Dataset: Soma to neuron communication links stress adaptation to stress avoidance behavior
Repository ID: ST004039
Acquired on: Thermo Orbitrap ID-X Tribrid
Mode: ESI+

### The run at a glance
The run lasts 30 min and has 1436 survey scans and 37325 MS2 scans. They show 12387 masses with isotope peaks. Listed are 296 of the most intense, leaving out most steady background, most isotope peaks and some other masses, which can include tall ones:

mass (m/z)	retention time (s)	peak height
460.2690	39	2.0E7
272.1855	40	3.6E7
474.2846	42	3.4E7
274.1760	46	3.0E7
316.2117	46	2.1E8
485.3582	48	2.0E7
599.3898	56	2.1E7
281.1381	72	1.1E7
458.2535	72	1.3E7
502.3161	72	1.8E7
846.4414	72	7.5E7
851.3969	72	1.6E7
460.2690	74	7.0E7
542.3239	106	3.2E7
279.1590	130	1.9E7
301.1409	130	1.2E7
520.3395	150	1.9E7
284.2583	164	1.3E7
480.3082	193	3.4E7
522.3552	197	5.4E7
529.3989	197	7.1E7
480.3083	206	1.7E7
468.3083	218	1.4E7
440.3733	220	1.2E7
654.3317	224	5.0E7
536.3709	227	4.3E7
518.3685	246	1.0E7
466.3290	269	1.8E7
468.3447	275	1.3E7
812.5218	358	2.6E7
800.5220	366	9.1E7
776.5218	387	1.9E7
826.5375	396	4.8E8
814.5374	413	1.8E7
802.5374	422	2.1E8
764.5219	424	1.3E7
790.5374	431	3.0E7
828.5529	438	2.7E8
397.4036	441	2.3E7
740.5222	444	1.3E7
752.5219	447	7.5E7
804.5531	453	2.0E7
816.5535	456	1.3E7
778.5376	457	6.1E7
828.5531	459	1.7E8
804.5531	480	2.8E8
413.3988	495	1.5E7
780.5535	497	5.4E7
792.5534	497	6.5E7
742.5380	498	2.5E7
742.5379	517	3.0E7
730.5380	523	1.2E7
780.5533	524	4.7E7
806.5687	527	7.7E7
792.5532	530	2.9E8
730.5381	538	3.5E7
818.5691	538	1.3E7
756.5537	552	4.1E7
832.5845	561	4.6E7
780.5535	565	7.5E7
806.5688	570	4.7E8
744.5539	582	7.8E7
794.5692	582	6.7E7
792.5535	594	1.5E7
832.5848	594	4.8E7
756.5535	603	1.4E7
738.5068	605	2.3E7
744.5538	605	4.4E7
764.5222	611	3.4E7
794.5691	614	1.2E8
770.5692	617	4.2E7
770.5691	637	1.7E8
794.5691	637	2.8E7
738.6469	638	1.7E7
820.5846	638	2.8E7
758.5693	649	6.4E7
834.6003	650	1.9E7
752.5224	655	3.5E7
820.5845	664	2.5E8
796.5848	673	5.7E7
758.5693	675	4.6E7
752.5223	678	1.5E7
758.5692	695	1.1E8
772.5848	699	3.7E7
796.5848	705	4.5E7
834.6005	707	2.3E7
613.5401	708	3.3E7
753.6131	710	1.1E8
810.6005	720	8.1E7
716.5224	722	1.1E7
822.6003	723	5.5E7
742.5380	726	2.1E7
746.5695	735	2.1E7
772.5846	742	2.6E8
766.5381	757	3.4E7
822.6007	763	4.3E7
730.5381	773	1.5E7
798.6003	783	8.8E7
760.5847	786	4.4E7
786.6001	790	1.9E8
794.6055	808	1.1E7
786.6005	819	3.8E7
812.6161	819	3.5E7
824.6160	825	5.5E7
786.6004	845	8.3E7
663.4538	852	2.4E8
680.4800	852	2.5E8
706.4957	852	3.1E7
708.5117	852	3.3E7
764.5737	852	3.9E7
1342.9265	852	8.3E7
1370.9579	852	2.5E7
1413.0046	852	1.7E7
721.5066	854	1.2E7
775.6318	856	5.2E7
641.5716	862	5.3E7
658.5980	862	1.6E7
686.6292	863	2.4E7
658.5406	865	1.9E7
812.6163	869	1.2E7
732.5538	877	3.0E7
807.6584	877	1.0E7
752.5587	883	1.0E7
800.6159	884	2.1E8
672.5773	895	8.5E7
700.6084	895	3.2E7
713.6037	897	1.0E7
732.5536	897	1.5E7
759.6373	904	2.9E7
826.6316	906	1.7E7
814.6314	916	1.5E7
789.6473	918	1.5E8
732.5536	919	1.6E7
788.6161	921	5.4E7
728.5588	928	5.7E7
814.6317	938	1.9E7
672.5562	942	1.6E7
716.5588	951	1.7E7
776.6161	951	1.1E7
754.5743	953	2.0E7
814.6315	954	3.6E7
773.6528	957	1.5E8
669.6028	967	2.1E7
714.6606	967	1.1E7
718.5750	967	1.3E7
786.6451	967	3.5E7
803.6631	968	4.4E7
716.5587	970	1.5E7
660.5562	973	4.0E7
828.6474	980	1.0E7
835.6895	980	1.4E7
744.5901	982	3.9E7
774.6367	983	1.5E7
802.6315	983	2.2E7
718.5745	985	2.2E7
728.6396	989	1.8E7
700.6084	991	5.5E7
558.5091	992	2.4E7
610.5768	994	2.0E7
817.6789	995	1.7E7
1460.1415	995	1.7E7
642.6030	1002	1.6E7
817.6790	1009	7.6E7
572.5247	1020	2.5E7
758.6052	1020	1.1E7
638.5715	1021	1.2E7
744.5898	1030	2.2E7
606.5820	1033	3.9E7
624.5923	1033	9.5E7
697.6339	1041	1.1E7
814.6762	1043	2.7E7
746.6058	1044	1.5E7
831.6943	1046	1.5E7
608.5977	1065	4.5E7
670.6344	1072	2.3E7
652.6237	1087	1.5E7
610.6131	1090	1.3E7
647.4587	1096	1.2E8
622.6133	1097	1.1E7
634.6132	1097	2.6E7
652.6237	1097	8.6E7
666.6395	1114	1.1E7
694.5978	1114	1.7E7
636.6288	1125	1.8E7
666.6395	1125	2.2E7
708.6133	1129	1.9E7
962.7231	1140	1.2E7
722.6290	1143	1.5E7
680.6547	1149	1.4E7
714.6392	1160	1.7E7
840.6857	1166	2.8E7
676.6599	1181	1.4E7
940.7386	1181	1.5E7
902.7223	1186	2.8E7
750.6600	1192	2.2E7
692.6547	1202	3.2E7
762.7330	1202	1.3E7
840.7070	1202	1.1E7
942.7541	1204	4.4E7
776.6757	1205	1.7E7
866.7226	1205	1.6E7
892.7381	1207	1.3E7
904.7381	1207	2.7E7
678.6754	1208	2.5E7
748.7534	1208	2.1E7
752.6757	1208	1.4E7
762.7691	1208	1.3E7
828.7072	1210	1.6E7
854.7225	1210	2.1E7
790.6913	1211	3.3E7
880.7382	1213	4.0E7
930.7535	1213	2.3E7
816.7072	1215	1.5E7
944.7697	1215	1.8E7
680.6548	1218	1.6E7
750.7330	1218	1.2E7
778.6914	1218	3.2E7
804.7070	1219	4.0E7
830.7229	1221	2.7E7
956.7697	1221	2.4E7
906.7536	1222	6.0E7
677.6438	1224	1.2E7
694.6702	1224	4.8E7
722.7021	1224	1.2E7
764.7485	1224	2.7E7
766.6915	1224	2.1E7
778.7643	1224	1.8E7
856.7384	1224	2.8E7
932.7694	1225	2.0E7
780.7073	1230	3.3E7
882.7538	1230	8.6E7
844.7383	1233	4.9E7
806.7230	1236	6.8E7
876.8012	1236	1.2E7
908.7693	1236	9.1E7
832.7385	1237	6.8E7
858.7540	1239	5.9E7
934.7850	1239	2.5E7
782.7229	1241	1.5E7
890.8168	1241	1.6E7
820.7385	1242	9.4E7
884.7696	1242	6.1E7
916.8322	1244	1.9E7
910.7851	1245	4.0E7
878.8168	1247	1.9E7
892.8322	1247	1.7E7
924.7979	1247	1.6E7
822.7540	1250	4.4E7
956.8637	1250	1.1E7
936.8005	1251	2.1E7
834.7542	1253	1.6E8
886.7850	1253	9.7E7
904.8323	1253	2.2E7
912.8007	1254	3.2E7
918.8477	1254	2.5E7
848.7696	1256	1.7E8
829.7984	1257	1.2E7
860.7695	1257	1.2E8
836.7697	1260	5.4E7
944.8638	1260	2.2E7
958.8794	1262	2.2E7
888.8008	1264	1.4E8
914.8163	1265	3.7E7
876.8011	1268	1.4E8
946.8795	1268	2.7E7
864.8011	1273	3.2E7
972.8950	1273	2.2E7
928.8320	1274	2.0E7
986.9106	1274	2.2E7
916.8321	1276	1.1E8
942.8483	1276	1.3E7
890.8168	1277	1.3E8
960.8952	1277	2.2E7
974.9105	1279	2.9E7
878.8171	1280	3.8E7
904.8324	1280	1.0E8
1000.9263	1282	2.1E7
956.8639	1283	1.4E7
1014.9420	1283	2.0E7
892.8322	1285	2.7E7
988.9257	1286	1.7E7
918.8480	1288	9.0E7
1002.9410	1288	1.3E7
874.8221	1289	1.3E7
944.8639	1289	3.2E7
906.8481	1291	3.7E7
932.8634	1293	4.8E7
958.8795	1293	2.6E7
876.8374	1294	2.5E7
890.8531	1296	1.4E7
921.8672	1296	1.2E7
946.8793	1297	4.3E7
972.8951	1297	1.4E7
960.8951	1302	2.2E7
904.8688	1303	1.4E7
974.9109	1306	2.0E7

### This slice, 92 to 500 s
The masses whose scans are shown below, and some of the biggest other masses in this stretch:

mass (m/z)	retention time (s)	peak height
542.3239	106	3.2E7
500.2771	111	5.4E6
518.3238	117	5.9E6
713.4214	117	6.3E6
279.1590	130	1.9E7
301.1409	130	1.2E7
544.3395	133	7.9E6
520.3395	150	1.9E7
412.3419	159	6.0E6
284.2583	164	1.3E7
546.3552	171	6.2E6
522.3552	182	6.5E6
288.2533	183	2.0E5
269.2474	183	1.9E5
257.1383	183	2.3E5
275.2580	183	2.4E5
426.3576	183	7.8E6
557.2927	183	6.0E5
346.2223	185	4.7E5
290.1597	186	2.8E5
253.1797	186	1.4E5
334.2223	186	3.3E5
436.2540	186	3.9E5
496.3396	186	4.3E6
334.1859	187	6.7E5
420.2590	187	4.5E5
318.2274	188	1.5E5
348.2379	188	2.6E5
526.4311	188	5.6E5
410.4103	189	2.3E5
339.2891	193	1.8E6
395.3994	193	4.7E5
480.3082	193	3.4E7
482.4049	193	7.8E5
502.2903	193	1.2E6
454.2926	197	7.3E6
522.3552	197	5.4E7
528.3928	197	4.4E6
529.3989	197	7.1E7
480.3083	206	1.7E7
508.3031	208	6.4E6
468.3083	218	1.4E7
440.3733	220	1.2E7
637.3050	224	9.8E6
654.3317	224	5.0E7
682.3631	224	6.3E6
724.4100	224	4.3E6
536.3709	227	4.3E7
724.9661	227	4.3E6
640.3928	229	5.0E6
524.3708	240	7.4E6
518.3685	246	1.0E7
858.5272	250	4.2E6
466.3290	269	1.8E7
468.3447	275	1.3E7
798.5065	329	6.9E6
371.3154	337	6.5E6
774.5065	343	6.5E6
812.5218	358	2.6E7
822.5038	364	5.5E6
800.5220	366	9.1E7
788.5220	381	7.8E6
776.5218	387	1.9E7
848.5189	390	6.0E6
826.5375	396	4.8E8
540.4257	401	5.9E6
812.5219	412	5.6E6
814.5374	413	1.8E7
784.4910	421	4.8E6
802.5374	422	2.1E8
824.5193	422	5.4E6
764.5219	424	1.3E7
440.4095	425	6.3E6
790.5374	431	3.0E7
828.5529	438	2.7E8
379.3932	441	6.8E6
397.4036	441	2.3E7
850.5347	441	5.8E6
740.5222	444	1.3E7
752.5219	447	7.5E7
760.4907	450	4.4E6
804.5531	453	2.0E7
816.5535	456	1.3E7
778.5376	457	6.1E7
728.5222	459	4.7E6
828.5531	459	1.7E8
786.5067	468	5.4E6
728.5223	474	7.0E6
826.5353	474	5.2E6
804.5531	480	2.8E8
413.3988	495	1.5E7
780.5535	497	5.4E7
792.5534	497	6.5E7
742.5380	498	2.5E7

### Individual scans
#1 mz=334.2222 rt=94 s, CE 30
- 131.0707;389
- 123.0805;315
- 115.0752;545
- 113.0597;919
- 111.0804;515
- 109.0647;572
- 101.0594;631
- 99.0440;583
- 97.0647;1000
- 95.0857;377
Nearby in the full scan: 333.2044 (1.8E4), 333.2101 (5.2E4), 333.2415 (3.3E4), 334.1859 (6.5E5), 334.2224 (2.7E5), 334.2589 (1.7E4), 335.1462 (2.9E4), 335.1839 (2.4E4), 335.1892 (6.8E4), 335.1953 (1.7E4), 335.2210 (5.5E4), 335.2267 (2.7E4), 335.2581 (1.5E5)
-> Ion C16H32NO6+, likely [M+NH4]+ of C16H28O6; structure open. Estimated probability 0.87. The spectrum may be mixed.
Assigned peaks: m/z 95.0857 C7H11+; m/z 97.0647 C6H9O+; m/z 99.0440 C5H7O2+; m/z 101.0594 C5H9O2+; m/z 109.0647 C7H9O+; m/z 111.0804 C7H11O+; m/z 113.0597 C6H9O2+; m/z 115.0752 C6H11O2+; m/z 123.0805 C8H11O+; m/z 131.0707 C6H11O3+

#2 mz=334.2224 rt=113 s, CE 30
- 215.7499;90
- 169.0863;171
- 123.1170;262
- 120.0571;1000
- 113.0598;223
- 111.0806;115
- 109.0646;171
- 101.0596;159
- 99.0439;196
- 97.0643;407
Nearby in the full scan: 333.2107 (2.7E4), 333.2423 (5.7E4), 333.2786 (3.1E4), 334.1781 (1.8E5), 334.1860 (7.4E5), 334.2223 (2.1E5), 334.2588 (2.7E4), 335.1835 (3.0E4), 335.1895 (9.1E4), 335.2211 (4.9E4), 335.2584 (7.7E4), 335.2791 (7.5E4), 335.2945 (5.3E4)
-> Ion C16H32NO6+, likely [M+NH4]+ of C16H28O6; structure open. Estimated probability 0.71. The spectrum may be mixed.
Assigned peaks: m/z 97.0643 C6H9O+; m/z 99.0439 C5H7O2+; m/z 101.0596 C5H9O2+; m/z 109.0646 C7H9O+; m/z 111.0806 C7H11O+; m/z 113.0598 C6H9O2+; m/z 120.0571 C8H8O+•; m/z 123.1170 C9H15+; m/z 169.0863 C9H13O3+

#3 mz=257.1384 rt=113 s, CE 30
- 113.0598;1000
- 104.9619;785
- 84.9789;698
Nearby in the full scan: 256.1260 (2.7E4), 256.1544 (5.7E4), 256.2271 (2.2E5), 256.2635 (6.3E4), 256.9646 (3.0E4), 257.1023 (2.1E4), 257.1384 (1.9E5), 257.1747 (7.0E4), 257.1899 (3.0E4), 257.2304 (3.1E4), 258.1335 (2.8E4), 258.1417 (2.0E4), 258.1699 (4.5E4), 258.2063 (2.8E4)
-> The ion is C13H21O5+. This ion alone may not settle the call. The spectrum may be mixed.

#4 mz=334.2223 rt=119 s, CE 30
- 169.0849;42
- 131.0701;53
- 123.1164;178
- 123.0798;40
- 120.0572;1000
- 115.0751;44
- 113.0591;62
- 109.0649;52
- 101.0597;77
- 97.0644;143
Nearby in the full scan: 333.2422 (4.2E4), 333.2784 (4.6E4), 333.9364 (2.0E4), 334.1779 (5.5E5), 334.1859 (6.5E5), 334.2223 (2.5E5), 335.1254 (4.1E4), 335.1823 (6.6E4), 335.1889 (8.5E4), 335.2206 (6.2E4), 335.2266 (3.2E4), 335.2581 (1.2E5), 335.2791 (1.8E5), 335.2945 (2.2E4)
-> Ion C16H32NO6+, likely [M+NH4]+ of C16H28O6; structure open. Estimated probability 0.73. The spectrum may be mixed.
Assigned peaks: m/z 97.0644 C6H9O+; m/z 101.0597 C5H9O2+; m/z 109.0649 C7H9O+; m/z 113.0591 C6H9O2+; m/z 115.0751 C6H11O2+; m/z 120.0572 C8H8O+•; m/z 123.1164 C9H15+; m/z 131.0701 C6H11O3+; m/z 169.0849 C9H13O3+

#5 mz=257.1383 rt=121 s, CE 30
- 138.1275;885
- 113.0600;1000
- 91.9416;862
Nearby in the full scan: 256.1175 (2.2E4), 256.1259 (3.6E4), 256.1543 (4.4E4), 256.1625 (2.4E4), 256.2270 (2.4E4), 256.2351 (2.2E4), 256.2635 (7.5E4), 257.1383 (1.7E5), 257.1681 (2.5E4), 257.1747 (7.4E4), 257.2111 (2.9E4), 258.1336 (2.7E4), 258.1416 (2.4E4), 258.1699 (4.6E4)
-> The ion is C13H21O5+. This ion alone may not settle the call. The spectrum may be mixed.

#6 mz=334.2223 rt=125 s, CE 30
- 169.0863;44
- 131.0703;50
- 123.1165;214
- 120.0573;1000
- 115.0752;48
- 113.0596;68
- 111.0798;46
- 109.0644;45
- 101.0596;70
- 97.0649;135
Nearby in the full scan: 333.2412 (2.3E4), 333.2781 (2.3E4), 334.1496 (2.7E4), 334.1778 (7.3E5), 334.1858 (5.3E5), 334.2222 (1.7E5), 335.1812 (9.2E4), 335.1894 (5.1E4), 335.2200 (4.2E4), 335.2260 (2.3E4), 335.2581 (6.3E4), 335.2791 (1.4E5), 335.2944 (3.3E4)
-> Ion C16H32NO6+, likely [M+NH4]+ of C16H28O6; structure open. Estimated probability 0.73. The spectrum may be mixed.
Assigned peaks: m/z 97.0649 C6H9O+; m/z 101.0596 C5H9O2+; m/z 109.0644 C7H9O+; m/z 111.0798 C7H11O+; m/z 113.0596 C6H9O2+; m/z 115.0752 C6H11O2+; m/z 120.0573 C8H8O+•; m/z 123.1165 C9H15+; m/z 131.0703 C6H11O3+; m/z 169.0863 C9H13O3+

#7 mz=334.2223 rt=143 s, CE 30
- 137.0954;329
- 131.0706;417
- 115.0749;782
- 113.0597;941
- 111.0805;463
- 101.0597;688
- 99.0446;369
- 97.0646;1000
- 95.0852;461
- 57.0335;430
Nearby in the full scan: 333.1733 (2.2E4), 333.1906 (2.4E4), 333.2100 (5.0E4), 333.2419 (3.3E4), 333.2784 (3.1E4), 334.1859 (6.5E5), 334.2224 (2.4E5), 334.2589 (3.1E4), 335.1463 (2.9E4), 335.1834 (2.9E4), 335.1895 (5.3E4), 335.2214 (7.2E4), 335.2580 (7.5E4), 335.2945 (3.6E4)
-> Ion C16H32NO6+, likely [M+NH4]+ of C16H28O6; structure open. Estimated probability 0.74. The spectrum may be mixed.
Assigned peaks: m/z 57.0335 C3H5O+; m/z 95.0852 C7H11+; m/z 97.0646 C6H9O+; m/z 99.0446 C5H7O2+; m/z 101.0597 C5H9O2+; m/z 111.0805 C7H11O+; m/z 113.0597 C6H9O2+; m/z 115.0749 C6H11O2+; m/z 131.0706 C6H11O3+; m/z 137.0954 C9H13O+

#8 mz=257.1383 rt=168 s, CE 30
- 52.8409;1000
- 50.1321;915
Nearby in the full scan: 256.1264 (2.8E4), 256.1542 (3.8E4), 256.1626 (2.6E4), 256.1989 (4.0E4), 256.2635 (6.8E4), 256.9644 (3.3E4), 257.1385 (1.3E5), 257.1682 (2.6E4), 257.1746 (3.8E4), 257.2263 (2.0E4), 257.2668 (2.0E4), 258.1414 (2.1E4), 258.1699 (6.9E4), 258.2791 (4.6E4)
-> The ion is C13H21O5+. This ion alone may not settle the call. The spectrum may be mixed.

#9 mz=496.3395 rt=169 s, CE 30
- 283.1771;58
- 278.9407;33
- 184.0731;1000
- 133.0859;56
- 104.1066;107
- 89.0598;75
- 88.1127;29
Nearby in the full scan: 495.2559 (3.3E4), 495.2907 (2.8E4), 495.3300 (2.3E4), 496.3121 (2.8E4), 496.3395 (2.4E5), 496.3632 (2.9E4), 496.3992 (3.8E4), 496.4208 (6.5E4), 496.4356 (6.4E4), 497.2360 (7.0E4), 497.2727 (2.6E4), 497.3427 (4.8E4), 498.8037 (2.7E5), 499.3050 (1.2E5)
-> LPC 16:0, C24H50NO7P, [M+H]+; lysophosphatidylcholine by its class-specific fragments. Branching and the place of the chain on the backbone are not determined.
Assigned peaks: m/z 104.1066 C5H14NO+; m/z 184.0731 C5H15NO4P+

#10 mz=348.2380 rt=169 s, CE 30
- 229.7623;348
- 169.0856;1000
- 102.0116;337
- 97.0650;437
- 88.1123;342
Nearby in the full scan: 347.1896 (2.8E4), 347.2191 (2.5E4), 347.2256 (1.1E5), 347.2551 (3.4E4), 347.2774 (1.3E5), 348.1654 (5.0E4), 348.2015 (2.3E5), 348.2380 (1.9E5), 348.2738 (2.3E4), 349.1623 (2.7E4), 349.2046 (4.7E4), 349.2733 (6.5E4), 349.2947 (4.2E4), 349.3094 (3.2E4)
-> The ion is C17H34NO6+. This scan alone may not settle the call. Estimated probability 0.91. The spectrum may be mixed.
Assigned peaks: m/z 88.1123 C5H14N+; m/z 97.0650 C6H9O+; m/z 169.0856 C9H13O3+

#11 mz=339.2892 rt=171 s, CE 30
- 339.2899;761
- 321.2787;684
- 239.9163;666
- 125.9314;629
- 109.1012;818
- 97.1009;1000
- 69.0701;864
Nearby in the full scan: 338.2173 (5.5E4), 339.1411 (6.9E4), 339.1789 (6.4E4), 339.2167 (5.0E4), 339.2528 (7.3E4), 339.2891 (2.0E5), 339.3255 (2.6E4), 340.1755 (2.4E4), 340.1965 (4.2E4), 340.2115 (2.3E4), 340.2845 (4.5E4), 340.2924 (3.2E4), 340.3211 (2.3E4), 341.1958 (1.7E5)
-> The ion is C21H39O3+. Estimated probability 0.92.
Assigned peaks: m/z 69.0701 C5H9+; m/z 97.1009 C7H13+; m/z 109.1012 C8H13+; m/z 321.2787 C21H37O2+ (loss of H2O); m/z 339.2899 C21H39O3+ precursor
Possible structures for C21H38O3 [M+H]+ (probability): 0.22 Ilanefuranone, CCCCCCCCCCCCCCC1(C)OC(CCO)=CC1=O; 0.78 not listed

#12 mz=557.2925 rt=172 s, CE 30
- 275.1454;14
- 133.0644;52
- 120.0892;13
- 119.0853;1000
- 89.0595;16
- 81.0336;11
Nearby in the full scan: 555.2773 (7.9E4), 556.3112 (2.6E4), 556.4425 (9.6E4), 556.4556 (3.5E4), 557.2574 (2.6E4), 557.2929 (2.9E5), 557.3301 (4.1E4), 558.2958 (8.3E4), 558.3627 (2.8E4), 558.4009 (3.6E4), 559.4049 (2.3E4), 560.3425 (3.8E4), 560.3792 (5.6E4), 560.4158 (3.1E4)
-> Small ions: 119.0853 C9H11+. Candidate ion formulas, none certain: C32H45O6S+, score 0.15. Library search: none.

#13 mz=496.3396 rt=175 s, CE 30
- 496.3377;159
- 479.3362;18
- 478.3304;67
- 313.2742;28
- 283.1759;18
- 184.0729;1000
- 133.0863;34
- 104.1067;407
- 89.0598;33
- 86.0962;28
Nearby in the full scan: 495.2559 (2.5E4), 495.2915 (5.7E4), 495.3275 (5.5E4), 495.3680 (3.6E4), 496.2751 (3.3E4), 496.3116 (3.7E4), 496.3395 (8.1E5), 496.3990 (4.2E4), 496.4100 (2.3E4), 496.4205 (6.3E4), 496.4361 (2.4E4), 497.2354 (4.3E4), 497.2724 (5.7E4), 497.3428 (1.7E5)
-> [M+H]+ of LPC 16:0, C24H50NO7P (rule-based lipid annotation).
Assigned peaks: m/z 104.1067 C5H14NO+; m/z 184.0729 C5H15NO4P+; m/z 496.3377 C24H51NO7P+ precursor

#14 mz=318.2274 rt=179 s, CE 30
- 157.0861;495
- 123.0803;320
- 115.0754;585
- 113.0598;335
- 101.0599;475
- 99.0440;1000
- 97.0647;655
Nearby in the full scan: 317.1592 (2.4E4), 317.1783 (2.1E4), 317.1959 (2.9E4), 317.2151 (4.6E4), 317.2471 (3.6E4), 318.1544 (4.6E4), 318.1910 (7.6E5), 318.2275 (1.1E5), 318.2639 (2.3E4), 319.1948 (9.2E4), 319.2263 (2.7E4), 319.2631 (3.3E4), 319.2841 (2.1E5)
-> Best ion formula, uncertain: C16H32NO5+. Estimated probability 0.83. The spectrum may be mixed.
Assigned peaks: m/z 97.0647 C6H9O+; m/z 99.0440 C5H7O2+; m/z 101.0599 C5H9O2+; m/z 113.0598 C6H9O2+; m/z 115.0754 C6H11O2+; m/z 123.0803 C8H11O+; m/z 157.0861 C8H13O3+

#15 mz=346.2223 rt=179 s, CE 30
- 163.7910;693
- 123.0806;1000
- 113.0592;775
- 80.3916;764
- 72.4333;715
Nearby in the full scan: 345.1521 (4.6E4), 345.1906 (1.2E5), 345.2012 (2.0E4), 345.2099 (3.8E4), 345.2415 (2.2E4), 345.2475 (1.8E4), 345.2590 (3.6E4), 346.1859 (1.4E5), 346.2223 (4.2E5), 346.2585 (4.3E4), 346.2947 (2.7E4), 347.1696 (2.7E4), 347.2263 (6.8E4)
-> Best ion formula, uncertain: C17H32NO6+. This scan alone may not settle the call. Much of the strong signal is not assigned to this ion.

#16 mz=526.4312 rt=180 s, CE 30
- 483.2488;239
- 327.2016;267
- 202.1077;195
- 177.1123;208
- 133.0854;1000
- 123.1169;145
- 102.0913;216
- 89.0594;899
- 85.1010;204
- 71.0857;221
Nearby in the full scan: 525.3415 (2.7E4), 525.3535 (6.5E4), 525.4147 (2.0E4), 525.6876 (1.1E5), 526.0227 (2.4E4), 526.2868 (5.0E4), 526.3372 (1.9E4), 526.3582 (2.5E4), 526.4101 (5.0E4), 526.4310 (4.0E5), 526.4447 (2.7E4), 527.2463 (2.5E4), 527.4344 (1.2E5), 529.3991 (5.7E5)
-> The ion is C27H60NO8+. Estimated probability 0.99. Class: Organooxygen compounds.
Assigned peaks: m/z 71.0857 C5H11+; m/z 85.1010 C6H13+; m/z 123.1169 C9H15+; m/z 202.1077 C9H16NO4+; m/z 327.2016 C14H31O8+

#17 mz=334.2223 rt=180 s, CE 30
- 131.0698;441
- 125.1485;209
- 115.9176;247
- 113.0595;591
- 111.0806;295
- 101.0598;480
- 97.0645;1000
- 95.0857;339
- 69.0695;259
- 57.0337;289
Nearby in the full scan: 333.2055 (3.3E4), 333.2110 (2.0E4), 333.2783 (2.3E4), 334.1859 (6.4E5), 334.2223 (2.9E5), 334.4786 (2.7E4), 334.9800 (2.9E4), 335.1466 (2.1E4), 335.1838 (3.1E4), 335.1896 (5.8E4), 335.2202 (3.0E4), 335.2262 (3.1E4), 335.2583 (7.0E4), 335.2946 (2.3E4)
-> The ion is C16H32NO6+. Estimated probability 0.95.
Assigned peaks: m/z 57.0337 C3H5O+; m/z 69.0695 C5H9+; m/z 95.0857 C7H11+; m/z 97.0645 C6H9O+; m/z 101.0598 C5H9O2+; m/z 111.0806 C7H11O+; m/z 113.0595 C6H9O2+; m/z 131.0698 C6H11O3+

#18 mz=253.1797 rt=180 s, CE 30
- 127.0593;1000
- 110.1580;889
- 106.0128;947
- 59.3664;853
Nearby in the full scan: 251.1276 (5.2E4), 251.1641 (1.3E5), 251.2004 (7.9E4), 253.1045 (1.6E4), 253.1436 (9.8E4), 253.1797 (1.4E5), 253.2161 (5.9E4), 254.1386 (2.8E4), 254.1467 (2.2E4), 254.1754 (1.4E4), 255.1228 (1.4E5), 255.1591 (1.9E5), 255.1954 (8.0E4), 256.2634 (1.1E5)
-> The ion is C15H25O3+. This scan alone may not settle the call. Much of the strong signal is not assigned to this ion. The spectrum may be mixed.

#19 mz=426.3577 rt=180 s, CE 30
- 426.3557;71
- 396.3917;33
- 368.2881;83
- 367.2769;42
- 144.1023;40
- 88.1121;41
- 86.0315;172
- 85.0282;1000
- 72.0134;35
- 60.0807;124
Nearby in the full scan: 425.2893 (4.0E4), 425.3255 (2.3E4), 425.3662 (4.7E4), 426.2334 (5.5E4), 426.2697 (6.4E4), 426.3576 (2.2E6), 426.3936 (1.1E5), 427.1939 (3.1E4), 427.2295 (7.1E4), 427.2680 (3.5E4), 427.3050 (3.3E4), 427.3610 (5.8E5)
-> The ion is C25H48NO4+. Estimated probability 1.00.
Assigned peaks: m/z 60.0807 C3H10N+; m/z 85.0282 C4H5O2+; m/z 88.1121 C5H14N+; m/z 144.1023 C7H14NO2+; m/z 426.3557 C25H48NO4+ precursor

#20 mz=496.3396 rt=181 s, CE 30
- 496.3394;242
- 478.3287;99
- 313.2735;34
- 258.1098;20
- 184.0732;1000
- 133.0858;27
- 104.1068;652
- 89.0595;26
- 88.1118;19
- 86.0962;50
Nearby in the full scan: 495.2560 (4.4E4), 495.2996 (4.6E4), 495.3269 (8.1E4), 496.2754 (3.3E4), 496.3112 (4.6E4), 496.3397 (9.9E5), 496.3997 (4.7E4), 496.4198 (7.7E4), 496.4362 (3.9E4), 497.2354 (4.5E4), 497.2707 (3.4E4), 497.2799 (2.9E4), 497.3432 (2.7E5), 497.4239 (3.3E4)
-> Fragments are those of a lysophosphatidylcholine. Mass fits LPC 16:0, C24H50NO7P, as [M+H]+.
Assigned peaks: m/z 86.0962 C5H12N+; m/z 104.1068 C5H14NO+; m/z 184.0732 C5H15NO4P+; m/z 478.3287 C24H49NO6P+ (loss of H2O); m/z 496.3394 C24H51NO7P+ precursor

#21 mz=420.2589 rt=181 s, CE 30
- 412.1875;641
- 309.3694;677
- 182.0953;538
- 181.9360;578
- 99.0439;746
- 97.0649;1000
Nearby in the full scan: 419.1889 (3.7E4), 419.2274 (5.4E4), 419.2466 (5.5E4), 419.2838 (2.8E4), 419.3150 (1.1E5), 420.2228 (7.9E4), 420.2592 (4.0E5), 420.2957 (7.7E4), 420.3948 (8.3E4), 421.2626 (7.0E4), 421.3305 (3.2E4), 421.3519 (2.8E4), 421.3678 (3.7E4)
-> Best ion formula, uncertain: C20H38NO8+. This scan alone may not settle the call. Estimated probability 0.83.
Assigned peaks: m/z 97.0649 C6H9O+; m/z 99.0439 C5H7O2+; m/z 182.0953 C13H12N+

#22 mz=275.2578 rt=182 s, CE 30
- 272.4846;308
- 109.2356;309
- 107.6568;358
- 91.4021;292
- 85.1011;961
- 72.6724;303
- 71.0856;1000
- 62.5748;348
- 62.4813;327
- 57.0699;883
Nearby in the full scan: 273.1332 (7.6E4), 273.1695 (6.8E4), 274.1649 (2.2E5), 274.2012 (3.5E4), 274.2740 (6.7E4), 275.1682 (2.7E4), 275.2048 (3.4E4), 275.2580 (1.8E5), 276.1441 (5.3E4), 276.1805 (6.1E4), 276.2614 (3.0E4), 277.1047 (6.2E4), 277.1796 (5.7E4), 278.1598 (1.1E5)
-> Ion C16H35O3+, likely [M+H]+ of C16H34O3; structure open. Estimated probability 0.98.
Assigned peaks: m/z 57.0699 C4H9+; m/z 71.0856 C5H11+; m/z 85.1011 C6H13+

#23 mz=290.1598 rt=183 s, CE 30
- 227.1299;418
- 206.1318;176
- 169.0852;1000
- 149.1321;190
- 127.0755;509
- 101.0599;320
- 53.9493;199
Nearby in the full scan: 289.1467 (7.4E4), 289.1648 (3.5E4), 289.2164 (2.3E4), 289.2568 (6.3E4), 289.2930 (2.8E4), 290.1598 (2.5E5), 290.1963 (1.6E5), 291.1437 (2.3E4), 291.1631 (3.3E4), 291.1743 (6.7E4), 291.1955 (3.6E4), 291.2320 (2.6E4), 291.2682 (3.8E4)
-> The ion is C13H24NO6+. Estimated probability 0.95.
Assigned peaks: m/z 101.0599 C5H9O2+; m/z 127.0755 C7H11O2+; m/z 149.1321 C11H17+; m/z 169.0852 C9H13O3+

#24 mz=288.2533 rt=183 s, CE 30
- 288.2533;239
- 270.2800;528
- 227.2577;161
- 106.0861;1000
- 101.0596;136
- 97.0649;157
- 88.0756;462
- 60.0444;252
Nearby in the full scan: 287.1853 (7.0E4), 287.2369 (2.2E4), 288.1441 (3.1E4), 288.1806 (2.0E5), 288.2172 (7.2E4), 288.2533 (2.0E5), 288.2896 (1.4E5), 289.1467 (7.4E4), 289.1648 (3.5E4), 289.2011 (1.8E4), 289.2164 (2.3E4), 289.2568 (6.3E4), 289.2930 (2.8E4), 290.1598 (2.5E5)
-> The ion is C16H34NO3+. Estimated probability 1.00.
Assigned peaks: m/z 60.0444 C2H6NO+; m/z 88.0756 C4H10NO+; m/z 97.0649 C6H9O+; m/z 101.0596 C5H9O2+; m/z 106.0861 C4H12NO2+; m/z 288.2533 C16H34NO3+ precursor
Possible structures (probability): 0.26 Lauryl diethanolamide, CCCCCCCCCCCC(=O)N(CCO)CCO as [M+H]+; 0.06 CCCCCCCCCCCC(=O)OCC=CCO as [M+NH4]+ (in silico); 0.03 oxolan-3-yl dodecanoate, CCCCCCCCCCCC(=O)OC1CCOC1 as [M+NH4]+; 0.65 not listed

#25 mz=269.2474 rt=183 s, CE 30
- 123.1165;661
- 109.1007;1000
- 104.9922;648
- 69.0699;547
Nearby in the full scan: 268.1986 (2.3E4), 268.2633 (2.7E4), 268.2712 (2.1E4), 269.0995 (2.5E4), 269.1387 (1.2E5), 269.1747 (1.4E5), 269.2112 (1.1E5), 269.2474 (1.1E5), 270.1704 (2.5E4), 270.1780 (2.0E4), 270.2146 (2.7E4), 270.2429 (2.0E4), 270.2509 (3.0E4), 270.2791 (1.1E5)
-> The ion is C17H33O2+. Estimated probability 0.97.
Assigned peaks: m/z 69.0699 C5H9+; m/z 109.1007 C8H13+; m/z 123.1165 C9H15+
Possible structures for C17H32O2 [M+H]+ (probability): 0.18 CC1CC(CC2CC(C)C(O)C(C)C2)CC(C)C1O; 0.14 12Z-Pentadecenyl acetate, CCC=CCCCCCCCCCCCOC(C)=O; 0.07 CCOCOC1CCCC2C1C(C)(C)C(C)C2(C)C; 0.06 2,6-dimethyl-9,9-di(propan-2-yloxy)nona-2,6-diene, CC(C)=CCCC(C)=CCC(OC(C)C)OC(C)C; 0.55 not listed

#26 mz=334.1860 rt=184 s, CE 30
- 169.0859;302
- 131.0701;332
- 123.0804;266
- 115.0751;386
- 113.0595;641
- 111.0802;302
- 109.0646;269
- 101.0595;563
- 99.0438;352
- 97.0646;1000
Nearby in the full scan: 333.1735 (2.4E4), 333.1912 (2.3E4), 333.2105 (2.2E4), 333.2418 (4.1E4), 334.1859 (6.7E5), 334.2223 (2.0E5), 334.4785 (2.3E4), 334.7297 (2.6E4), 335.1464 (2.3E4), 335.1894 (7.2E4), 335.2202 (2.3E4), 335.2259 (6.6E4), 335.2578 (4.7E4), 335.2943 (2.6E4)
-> The ion is C15H28NO7+. Estimated probability 0.98.
Assigned peaks: m/z 97.0646 C6H9O+; m/z 99.0438 C5H7O2+; m/z 101.0595 C5H9O2+; m/z 109.0646 C7H9O+; m/z 111.0802 C7H11O+; m/z 113.0595 C6H9O2+; m/z 115.0751 C6H11O2+; m/z 123.0804 C8H11O+; m/z 131.0701 C6H11O3+; m/z 169.0859 C9H13O3+

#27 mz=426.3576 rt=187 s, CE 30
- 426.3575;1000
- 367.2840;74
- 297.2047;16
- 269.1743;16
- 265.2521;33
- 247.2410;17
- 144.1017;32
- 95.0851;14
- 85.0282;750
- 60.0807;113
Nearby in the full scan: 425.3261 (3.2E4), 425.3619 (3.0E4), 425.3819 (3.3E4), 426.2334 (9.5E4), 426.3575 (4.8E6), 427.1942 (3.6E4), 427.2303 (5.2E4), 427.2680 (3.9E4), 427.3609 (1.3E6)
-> The ion is C25H48NO4+. Estimated probability 1.00.
Assigned peaks: m/z 60.0807 C3H10N+; m/z 85.0282 C4H5O2+; m/z 144.1017 C7H14NO2+; m/z 265.2521 C18H33O+; m/z 367.2840 C22H39O4+ (loss of C3H9N); m/z 426.3575 C25H48NO4+ precursor

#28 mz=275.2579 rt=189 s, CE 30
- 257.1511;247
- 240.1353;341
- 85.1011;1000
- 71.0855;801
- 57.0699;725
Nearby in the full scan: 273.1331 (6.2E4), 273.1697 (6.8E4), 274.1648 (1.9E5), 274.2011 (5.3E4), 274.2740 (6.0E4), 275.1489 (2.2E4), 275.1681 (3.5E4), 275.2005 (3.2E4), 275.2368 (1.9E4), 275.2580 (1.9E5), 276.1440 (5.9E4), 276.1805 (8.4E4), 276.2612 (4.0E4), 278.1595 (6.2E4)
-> The ion is C16H35O3+. Estimated probability 0.99.
Assigned peaks: m/z 57.0699 C4H9+; m/z 71.0855 C5H11+; m/z 85.1011 C6H13+

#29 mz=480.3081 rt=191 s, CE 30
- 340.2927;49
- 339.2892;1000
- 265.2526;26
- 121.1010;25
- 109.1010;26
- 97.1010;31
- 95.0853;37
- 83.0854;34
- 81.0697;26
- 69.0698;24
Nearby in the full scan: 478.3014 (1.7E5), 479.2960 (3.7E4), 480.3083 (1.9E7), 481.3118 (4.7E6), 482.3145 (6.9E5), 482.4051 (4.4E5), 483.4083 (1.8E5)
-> Lipid: LPE 18:1 (C23H46NO7P, [M+H]+).
Assigned peaks: m/z 339.2892 C21H39O3+

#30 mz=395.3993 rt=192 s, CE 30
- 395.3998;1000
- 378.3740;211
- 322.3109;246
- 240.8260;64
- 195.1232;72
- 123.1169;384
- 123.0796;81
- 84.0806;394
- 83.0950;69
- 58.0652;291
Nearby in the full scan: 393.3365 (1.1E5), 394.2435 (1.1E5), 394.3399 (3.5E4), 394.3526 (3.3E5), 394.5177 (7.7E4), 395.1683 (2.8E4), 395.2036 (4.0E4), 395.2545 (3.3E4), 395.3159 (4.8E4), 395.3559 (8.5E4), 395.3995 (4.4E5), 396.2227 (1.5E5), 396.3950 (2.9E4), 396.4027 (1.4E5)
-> Tentatively N-(2,2,6,6-tetramethylpiperidin-4-yl)hexadecanamide, CCCCCCCCCCCCCCCC(=O)NC1CC(C)(C)NC(C)(C)C1 or a related isomer (C25H50N2O, [M+H]+). Estimated probability 0.67.
Assigned peaks: m/z 58.0652 C3H8N+; m/z 84.0806 C5H10N+; m/z 123.0796 C8H11O+; m/z 123.1169 C9H15+; m/z 395.3998 C25H51N2O+ precursor

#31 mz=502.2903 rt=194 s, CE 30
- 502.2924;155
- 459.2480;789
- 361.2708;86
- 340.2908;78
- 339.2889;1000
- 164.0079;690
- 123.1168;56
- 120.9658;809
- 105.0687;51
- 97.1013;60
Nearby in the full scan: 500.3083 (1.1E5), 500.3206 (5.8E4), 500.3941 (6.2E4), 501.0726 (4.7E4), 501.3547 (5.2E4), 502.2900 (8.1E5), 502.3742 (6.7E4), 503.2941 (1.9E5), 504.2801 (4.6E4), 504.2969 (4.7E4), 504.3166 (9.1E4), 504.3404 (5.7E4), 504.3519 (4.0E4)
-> Appears at about the same time as scan 29, and together they fit one molecule, C23H46NO7P, as [M+H]+ there and [M+Na]+ here. So this ion is probably C23H46NNaO7P+.
Assigned peaks: m/z 97.1013 C7H13+; m/z 123.1168 C9H15+; m/z 164.0079 C2H8NNaO4P+; m/z 339.2889 C21H39O3+; m/z 361.2708 C21H38NaO3+; m/z 459.2480 C21H41NaO7P+ (loss of C2H5N); m/z 502.2924 C23H46NNaO7P+ precursor

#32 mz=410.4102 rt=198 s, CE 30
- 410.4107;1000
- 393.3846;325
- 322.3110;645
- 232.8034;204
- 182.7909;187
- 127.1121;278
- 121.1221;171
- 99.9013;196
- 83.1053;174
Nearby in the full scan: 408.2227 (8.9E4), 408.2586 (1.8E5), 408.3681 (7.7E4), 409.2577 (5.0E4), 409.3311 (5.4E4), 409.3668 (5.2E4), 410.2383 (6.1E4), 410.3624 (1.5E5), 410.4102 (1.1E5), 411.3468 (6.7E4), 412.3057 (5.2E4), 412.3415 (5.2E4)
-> Ion C25H52N3O+, likely [M+H]+ of C25H51N3O; structure open. The spectrum may be mixed.

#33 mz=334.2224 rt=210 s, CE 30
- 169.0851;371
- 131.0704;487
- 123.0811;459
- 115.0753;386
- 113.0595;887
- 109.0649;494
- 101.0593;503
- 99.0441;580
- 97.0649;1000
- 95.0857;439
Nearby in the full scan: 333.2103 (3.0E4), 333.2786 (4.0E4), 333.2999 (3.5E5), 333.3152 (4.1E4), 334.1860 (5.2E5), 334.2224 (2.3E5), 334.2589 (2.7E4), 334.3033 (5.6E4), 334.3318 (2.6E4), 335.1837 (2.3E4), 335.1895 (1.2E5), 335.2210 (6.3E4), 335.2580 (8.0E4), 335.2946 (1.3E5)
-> Best ion formula, uncertain: C16H32NO6+. Estimated probability 0.79. The spectrum may be mixed.
Assigned peaks: m/z 95.0857 C7H11+; m/z 97.0649 C6H9O+; m/z 99.0441 C5H7O2+; m/z 101.0593 C5H9O2+; m/z 109.0649 C7H9O+; m/z 113.0595 C6H9O2+; m/z 115.0753 C6H11O2+; m/z 123.0811 C8H11O+; m/z 131.0704 C6H11O3+; m/z 169.0851 C9H13O3+

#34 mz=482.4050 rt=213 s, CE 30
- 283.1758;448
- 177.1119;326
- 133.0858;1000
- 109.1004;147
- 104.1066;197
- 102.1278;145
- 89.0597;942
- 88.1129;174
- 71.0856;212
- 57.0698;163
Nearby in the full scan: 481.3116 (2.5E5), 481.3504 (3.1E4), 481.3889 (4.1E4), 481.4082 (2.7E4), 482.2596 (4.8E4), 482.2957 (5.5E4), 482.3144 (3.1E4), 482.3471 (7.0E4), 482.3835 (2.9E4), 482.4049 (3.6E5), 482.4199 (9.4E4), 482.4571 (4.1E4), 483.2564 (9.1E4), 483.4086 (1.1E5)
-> Ion C25H56NO7+, likely [M+NH4]+ of C25H52O7; structure open. Estimated probability 0.90. The spectrum may be mixed.
Assigned peaks: m/z 57.0698 C4H9+; m/z 71.0856 C5H11+; m/z 109.1004 C8H13+
Possible structures for C25H52O7 [M+NH4]+ (probability): 0.28 CCCCCCCCCCCCCOCCOCCOCCOCCOCCOCCO; 0.06 CCCCCCCCCCCC(C)OCCOCCOCCOCCOCCOCCO (in silico); 0.66 not listed

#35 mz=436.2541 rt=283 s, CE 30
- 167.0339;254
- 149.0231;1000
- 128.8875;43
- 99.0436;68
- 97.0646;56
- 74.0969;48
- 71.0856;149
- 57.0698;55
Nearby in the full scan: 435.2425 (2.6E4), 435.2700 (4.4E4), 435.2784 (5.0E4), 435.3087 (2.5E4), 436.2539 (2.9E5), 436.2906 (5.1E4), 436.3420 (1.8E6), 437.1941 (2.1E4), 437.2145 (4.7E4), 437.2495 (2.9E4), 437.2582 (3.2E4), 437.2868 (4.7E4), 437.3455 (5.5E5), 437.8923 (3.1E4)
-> Small ions: 99.0436 C5H7O2+, 97.0646 C6H9O+, 71.0856 C5H11+, 57.0698 C4H9+. No confident formula. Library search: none. The spectrum may be mixed.

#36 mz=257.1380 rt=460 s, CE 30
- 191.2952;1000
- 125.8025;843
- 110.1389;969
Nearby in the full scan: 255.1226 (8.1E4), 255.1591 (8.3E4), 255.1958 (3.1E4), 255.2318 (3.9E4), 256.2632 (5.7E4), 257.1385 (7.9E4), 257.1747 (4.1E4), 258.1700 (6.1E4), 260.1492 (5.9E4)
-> Best ion formula, uncertain: C13H21O5+. This ion alone may not settle the call. Much of the strong signal is not assigned to this ion.

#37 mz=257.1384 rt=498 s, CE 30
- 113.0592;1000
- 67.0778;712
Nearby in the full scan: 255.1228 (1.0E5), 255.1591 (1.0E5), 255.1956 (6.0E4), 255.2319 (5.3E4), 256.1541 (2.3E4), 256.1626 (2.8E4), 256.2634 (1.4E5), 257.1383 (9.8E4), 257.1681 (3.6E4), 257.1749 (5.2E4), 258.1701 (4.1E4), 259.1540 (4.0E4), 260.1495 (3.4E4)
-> Best ion formula, uncertain: C13H21O5+. This ion alone may not settle the call. Estimated probability 0.89.
Assigned peaks: m/z 113.0592 C6H9O2+

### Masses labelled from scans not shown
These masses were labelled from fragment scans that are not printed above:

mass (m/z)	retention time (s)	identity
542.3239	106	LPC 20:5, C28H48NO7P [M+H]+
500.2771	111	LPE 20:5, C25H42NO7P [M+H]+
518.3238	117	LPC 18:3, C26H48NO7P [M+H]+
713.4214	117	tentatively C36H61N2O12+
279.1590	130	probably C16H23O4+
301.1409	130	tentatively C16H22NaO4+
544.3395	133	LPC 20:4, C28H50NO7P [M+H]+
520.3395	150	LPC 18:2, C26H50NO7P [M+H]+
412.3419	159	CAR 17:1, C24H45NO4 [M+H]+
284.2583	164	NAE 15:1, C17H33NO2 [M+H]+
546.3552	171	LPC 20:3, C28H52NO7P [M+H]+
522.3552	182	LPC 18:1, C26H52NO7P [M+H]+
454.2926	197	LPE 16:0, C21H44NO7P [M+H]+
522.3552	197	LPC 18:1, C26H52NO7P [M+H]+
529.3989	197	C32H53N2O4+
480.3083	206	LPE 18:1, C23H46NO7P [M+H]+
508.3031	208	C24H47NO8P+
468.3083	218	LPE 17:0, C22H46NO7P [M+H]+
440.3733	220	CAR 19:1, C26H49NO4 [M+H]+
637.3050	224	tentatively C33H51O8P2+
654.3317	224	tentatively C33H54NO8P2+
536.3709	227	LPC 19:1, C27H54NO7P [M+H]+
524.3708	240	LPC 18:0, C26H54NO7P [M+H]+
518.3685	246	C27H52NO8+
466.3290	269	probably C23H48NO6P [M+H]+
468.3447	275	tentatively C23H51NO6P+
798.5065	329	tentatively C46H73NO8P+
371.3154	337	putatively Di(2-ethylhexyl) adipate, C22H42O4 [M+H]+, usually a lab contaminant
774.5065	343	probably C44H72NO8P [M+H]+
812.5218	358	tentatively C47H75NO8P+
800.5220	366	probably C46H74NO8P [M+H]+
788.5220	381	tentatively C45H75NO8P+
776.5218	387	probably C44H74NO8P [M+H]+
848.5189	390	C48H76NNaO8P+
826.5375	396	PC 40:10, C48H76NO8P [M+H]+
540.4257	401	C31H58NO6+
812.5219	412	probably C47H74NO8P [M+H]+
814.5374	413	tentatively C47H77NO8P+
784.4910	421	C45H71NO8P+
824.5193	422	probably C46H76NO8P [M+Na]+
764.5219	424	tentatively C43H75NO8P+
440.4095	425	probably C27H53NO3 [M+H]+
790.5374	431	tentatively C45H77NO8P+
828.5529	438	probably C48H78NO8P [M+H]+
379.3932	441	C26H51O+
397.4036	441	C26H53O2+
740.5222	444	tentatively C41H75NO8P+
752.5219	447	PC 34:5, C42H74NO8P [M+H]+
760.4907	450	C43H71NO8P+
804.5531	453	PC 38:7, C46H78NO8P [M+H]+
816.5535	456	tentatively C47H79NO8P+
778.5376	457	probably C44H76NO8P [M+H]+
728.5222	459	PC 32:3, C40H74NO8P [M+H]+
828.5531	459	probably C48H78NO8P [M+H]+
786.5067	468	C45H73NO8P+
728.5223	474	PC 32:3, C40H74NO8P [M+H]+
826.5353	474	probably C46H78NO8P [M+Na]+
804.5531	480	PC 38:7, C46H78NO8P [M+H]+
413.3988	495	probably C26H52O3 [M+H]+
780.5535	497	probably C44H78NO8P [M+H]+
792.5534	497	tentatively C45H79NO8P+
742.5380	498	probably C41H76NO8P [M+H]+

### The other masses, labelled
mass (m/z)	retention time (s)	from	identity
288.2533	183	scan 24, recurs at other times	C16H34NO3+ (perhaps background, or a peak's tail)
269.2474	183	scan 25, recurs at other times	C17H33O2+ (perhaps background, or a peak's tail)
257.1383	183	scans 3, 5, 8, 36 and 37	probably C13H21O5+ (the spectrum may be mixed)
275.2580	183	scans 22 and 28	probably C16H34O3 [M+H]+
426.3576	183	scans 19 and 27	C25H48NO4+
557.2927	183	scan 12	not assigned
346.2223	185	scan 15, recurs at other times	tentatively C17H32NO6+ (the spectrum may be mixed) (perhaps background, or a peak's tail)
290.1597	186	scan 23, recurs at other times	C13H24NO6+ (perhaps background, or a peak's tail)
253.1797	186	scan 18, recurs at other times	probably C15H25O3+ (the spectrum may be mixed) (perhaps background, or a peak's tail)
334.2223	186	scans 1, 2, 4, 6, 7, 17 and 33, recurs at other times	probably C16H28O6 [M+NH4]+ (the spectrum may be mixed) (perhaps background, or a peak's tail)
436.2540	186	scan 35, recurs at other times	not assigned (perhaps background, or a peak's tail)
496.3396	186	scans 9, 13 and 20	LPC 16:0, C24H50NO7P [M+H]+
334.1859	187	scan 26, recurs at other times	C15H28NO7+ (perhaps background, or a peak's tail)
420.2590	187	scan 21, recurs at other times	tentatively C20H38NO8+ (perhaps background, or a peak's tail)
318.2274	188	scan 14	tentatively C16H32NO5+ (the spectrum may be mixed)
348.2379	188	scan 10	probably C17H34NO6+ (the spectrum may be mixed)
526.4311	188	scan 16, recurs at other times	C27H60NO8+ (perhaps background, or a peak's tail)
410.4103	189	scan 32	probably C25H51N3O [M+H]+ (the spectrum may be mixed)
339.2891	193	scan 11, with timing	C21H39O3+, probably an in-source fragment of the molecule that gives 480.3082 (LPE 18:1)
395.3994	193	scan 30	tentatively N-(2,2,6,6-tetramethylpiperidin-4-yl)hexadecanamide or an isomer, C25H50N2O [M+H]+, usually a lab contaminant
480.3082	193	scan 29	LPE 18:1, C23H46NO7P [M+H]+
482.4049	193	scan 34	probably C25H52O7 [M+NH4]+ (the spectrum may be mixed)
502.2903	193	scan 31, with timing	probably [M+Na]+ of the molecule that gives 480.3082 (LPE 18:1)
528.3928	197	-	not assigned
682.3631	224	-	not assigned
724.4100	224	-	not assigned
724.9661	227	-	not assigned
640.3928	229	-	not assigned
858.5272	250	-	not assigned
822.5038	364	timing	probably [M+Na]+ of the molecule that gives 800.5220 (C46H74NO8P)
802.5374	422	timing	probably [M+H]+ of the molecule that gives 824.5193 (C46H76NO8P)
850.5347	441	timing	probably [M+Na]+ of the molecule that gives 828.5529 (C48H78NO8P)

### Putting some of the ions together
- At 193 s, 3 masses probably come from one molecule, LPE 18:1 (C23H46NO7P): 480.3082 [M+H]+, 502.2903 [M+Na]+ and 339.2891 fragment.
- At 366 s, 2 masses probably come from one molecule, C46H74NO8P: 800.5220 [M+H]+ and 822.5038 [M+Na]+.
- At 422 s, 2 masses probably come from one molecule, C46H76NO8P: 824.5193 [M+Na]+ and 802.5374 [M+H]+.
- At 438 s, 2 masses probably come from one molecule, C48H78NO8P: 828.5529 [M+H]+ and 850.5347 [M+Na]+.